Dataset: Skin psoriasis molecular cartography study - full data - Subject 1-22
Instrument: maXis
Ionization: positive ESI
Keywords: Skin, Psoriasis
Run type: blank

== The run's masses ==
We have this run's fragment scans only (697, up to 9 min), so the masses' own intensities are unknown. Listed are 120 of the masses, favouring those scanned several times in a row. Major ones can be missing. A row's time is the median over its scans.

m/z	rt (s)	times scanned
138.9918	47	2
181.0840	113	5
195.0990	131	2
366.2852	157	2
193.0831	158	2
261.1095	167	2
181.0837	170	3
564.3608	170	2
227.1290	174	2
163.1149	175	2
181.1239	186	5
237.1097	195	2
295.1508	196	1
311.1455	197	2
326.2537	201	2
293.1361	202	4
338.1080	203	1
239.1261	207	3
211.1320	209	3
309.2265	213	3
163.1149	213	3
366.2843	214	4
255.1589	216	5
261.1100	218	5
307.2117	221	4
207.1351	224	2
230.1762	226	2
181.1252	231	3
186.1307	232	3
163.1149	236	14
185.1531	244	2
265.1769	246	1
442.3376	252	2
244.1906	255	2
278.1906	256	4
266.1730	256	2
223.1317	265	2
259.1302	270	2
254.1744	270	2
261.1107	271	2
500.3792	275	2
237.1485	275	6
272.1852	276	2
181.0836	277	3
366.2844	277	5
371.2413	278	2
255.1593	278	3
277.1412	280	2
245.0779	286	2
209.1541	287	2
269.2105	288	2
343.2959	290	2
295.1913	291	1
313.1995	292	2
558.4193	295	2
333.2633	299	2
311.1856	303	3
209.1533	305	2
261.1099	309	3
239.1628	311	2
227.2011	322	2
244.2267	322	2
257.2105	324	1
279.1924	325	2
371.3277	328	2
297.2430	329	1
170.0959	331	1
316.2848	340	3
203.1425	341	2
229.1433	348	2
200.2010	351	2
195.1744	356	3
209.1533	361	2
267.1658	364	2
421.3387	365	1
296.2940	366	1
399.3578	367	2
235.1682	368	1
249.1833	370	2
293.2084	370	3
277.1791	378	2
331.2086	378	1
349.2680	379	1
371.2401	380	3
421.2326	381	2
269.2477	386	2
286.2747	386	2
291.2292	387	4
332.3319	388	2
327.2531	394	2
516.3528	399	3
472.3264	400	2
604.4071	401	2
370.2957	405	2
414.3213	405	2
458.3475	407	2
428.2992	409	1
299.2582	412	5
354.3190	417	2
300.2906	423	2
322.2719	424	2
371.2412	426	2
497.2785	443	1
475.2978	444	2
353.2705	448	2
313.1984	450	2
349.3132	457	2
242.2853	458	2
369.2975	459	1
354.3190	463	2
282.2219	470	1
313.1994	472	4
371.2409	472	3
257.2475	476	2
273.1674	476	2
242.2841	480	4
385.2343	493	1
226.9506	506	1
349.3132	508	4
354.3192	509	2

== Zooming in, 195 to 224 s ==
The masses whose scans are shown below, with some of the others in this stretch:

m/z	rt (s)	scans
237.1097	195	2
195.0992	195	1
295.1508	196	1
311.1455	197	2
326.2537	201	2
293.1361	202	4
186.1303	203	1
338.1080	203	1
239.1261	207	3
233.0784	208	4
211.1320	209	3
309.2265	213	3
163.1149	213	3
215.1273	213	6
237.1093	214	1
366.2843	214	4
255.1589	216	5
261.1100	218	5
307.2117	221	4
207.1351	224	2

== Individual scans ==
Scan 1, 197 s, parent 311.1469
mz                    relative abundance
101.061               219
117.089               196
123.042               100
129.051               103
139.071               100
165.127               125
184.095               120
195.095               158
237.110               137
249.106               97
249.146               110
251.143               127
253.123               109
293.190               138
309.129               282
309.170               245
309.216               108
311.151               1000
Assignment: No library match. No confident formula. Small ions: 101.061 C5H9O2+.

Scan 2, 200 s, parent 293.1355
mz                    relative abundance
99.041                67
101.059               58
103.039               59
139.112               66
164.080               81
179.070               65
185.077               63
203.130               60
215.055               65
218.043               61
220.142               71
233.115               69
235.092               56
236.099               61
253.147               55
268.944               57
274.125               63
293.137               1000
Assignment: Best ion formula, uncertain: C14H22NaO5+. This spectrum alone may not be enough to confirm it.

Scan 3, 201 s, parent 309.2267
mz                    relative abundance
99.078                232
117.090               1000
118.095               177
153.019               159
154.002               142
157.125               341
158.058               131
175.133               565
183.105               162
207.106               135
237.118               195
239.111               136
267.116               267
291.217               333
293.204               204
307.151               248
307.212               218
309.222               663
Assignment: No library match. No confident formula. Neutral losses: H2O to 291.217.

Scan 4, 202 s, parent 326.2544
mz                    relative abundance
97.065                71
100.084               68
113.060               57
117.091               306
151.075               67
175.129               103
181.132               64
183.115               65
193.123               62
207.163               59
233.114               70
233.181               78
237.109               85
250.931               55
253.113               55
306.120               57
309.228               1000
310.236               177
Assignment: C15H36NO6+; most likely C15H32O6 as [M+NH4]+. No structure assigned. (p = 0.89). Class: Organooxygen compounds. A better scan would help confirm this.
Assigned peaks:
- 309.228 C15H33O6+ (NH3 lost)
- 151.075 C9H11O2+
- 117.091 C6H13O2+
- 113.060 C6H9O2+
- 97.065 C6H9O+
Candidates for C15H32O6 [M+NH4]+, with the chance of each:
- OCCCOCCCOCCCOCCCOCCCO (0.28)
- PPG (5), CC(O)COC(C)COC(C)COC(C)COC(C)CO (0.11)
- CC(O)COCC(C)OC(C)COCC(C)OC(C)CO (0.04)
- other (0.57)

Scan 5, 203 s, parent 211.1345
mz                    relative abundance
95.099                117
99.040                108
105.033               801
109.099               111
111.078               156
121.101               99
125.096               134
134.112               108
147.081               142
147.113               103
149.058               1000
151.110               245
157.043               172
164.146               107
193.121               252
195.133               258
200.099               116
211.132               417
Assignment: Best ion formula, uncertain: C12H19O3+. A better scan would help confirm this. (p = 0.72).
Assigned peaks:
- 211.132 C12H19O3+ precursor
- 193.121 C12H17O2+ (H2O lost)
- 149.058 C9H9O2+
- 147.081 C10H11O+
- 125.096 C8H13O+ (C4H6O2 lost)
- 121.101 C9H13+ (C3H6O3 lost)
- 105.033 C7H5O+

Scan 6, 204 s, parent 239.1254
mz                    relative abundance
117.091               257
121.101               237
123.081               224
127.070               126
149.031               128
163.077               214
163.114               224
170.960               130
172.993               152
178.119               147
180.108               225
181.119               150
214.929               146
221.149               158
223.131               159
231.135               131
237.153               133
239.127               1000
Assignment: Best ion formula, uncertain: C13H19O4+. This spectrum alone may not be enough to confirm it.

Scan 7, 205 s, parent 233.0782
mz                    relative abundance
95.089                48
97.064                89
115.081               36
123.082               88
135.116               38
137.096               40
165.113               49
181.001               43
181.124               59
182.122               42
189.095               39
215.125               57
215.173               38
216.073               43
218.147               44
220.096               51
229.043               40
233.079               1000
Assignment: Best ion formula, uncertain: C11H14NaO4+.

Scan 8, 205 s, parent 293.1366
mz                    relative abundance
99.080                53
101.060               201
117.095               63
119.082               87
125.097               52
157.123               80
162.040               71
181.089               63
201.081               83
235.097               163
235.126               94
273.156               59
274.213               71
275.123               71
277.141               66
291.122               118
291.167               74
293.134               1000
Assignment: Best ion formula, uncertain: C14H22NaO5+. This spectrum alone may not be enough to confirm it.

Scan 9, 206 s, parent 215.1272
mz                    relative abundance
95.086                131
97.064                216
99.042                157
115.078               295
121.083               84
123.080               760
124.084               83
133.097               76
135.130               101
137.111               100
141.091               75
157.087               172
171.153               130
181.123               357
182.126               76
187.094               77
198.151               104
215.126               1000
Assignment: The ion is C11H19O4+. A better scan would help confirm this.

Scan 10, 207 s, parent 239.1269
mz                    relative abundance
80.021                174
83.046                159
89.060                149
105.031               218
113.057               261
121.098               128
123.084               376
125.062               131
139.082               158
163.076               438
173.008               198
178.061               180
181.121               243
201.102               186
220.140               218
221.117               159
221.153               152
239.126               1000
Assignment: Best ion formula, uncertain: C13H19O4+.

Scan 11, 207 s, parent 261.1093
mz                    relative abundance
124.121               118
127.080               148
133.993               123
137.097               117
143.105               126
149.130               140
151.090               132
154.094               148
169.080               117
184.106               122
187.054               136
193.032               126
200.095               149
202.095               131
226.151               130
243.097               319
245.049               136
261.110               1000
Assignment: Best ion formula, uncertain: C13H18NaO4+. Much of the strong signal is not assigned to this ion.

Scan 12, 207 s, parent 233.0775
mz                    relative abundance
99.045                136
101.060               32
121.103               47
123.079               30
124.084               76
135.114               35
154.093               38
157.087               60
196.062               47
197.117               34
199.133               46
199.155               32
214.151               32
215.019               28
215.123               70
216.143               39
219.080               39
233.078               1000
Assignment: Best ion formula, uncertain: C11H14NaO4+. A better scan would help confirm this.

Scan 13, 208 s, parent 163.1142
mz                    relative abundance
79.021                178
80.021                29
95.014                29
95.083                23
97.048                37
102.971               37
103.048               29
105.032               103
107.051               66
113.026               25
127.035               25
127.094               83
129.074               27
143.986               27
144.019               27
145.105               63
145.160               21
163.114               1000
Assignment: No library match. No confident formula. Neutral losses: 2 H2O to 127.094, C4H8 to 107.051.

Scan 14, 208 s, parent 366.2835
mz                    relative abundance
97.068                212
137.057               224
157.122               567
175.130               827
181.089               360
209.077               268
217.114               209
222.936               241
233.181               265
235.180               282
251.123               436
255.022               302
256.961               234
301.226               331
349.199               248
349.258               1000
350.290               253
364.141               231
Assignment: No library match. No confident formula. Neutral losses: NH3 to 349.258.

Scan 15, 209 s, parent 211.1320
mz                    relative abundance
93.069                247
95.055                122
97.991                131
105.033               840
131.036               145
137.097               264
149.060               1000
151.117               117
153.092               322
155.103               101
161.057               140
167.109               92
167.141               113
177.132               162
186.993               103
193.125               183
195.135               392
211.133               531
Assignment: C12H19O3+; most likely C12H18O3 as [M+H]+. No structure assigned. (p = 0.74).
Assigned peaks:
- 211.133 C12H19O3+ precursor
- 149.060 C9H9O2+
- 137.097 C9H13O+ (C3H6O2 lost)
- 105.033 C7H5O+
- 93.069 C7H9+

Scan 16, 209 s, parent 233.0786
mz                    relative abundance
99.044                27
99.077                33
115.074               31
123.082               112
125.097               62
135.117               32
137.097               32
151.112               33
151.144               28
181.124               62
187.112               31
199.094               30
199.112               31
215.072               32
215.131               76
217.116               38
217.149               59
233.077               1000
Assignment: Best ion formula, uncertain: C11H14NaO4+. A better scan would help confirm this.

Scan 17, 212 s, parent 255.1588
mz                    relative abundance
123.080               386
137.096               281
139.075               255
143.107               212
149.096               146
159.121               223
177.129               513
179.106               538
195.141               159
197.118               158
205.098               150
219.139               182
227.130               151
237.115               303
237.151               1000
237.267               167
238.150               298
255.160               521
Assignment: Best ion formula, uncertain: C14H23O4+.

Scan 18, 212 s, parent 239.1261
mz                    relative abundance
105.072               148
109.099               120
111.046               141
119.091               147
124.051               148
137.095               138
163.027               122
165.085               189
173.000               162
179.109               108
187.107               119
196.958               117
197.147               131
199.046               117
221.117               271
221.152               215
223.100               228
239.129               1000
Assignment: Best ion formula, uncertain: C13H19O4+. This spectrum alone may not be enough to confirm it.

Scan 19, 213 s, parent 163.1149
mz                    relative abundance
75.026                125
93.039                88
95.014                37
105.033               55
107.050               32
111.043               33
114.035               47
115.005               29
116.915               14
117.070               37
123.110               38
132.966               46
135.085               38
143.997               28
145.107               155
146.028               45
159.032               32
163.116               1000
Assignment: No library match. No confident formula. Neutral losses: C2H4 to 135.085.

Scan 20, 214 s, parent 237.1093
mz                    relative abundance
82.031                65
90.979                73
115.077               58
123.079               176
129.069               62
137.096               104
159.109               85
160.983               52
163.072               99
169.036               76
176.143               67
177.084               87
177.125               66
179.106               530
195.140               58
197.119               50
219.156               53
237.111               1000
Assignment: Best ion formula, uncertain: C11H18NaO4+. (p = 0.58).
Assigned peaks:
- 237.111 C11H18NaO4+ precursor
- 179.106 C11H15O2+
- 163.072 C8H12NaO2+ (C3H6O2 lost)
- 137.096 C9H13O+
- 129.069 C10H9+
- 123.079 C8H11O+
- 90.979 C3NaO2+

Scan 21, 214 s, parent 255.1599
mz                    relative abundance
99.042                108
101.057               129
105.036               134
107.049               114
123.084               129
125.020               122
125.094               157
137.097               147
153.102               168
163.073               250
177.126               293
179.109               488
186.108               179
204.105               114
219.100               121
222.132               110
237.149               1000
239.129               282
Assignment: Best ion formula, uncertain: C14H23O4+. Much of the strong signal is not assigned to this ion.

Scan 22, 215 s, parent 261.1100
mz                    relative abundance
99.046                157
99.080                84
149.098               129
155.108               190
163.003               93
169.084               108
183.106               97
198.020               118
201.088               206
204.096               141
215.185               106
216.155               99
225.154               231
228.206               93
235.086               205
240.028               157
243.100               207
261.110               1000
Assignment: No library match. No confident formula. Neutral losses: H2O to 243.100, C2H4O2 to 201.088.

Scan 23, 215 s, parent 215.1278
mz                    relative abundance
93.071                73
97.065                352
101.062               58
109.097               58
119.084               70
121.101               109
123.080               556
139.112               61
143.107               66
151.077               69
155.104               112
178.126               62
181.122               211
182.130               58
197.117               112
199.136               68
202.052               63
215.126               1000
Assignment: Best ion formula, uncertain: C11H19O4+. (p = 0.81).
Assigned peaks:
- 215.126 C11H19O4+ precursor
- 197.117 C11H17O3+ (H2O lost)
- 143.107 C8H15O2+ (C3H4O2 lost)
- 139.112 C9H15O+ (C2H4O3 lost)
- 123.080 C8H11O+ (C3H8O3 lost)
- 121.101 C9H13+ (C2H6O4 lost)
- 119.084 C9H11+
- 97.065 C6H9O+
- 93.071 C7H9+

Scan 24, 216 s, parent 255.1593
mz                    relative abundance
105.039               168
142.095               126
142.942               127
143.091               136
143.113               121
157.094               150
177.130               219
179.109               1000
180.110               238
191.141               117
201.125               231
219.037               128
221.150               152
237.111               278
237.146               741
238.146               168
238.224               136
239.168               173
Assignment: Best ion formula, uncertain: C14H23O4+. Much of the strong signal is not assigned to this ion.

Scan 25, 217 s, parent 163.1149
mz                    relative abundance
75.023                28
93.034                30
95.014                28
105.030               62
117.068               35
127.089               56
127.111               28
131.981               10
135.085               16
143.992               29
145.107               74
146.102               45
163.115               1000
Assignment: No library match. No confident formula. Neutral losses: C2H4 to 135.085.

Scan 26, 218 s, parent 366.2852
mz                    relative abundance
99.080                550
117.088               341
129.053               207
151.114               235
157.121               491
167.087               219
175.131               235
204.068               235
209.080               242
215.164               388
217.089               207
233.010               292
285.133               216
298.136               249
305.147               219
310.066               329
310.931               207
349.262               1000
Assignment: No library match. No confident formula.

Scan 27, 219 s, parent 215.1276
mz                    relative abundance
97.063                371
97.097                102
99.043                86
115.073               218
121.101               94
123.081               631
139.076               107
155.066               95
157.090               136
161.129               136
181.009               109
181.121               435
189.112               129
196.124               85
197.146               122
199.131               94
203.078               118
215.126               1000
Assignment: Best ion formula, uncertain: C11H19O4+. A better scan would help confirm this.

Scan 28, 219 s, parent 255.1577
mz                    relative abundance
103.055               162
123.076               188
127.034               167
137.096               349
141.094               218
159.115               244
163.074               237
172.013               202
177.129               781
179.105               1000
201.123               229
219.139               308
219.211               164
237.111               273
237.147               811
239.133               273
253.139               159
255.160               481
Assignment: Best ion formula, uncertain: C14H23O4+.

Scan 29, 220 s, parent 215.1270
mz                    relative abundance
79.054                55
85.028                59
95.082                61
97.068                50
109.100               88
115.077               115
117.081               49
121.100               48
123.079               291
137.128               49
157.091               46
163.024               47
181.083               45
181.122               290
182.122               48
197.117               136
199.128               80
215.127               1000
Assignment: Best ion formula, uncertain: C11H19O4+.

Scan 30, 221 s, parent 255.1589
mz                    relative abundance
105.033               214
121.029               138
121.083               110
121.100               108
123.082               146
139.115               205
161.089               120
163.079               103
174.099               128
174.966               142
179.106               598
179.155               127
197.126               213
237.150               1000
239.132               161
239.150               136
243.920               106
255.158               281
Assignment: C14H23O4+; most likely C14H22O4 as [M+H]+. No structure assigned.

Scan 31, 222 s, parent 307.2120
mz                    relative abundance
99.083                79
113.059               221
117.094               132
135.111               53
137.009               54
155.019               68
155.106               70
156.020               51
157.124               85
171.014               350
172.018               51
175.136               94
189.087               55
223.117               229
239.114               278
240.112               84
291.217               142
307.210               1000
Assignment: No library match. No confident formula.

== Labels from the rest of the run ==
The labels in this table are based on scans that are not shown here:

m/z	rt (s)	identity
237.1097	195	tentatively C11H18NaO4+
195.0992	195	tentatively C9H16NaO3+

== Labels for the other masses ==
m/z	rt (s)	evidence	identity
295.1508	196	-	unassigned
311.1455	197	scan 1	unassigned
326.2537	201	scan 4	probably C15H32O6 [M+NH4]+
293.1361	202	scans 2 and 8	tentatively C14H22NaO5+
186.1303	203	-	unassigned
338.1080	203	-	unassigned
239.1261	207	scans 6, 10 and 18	tentatively C13H19O4+
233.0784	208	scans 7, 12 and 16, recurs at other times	tentatively C11H14NaO4+ (perhaps background, or a peak's tail)
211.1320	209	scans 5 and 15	probably C12H18O3 [M+H]+
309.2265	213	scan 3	unassigned
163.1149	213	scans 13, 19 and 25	unassigned
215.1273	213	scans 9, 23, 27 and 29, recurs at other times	probably C11H19O4+ (perhaps background, or a peak's tail)
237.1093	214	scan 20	tentatively C11H18NaO4+
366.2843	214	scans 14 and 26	unassigned
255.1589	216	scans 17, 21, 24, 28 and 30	probably C14H22O4 [M+H]+
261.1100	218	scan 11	tentatively C13H18NaO4+ (the spectrum may be mixed)
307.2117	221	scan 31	unassigned
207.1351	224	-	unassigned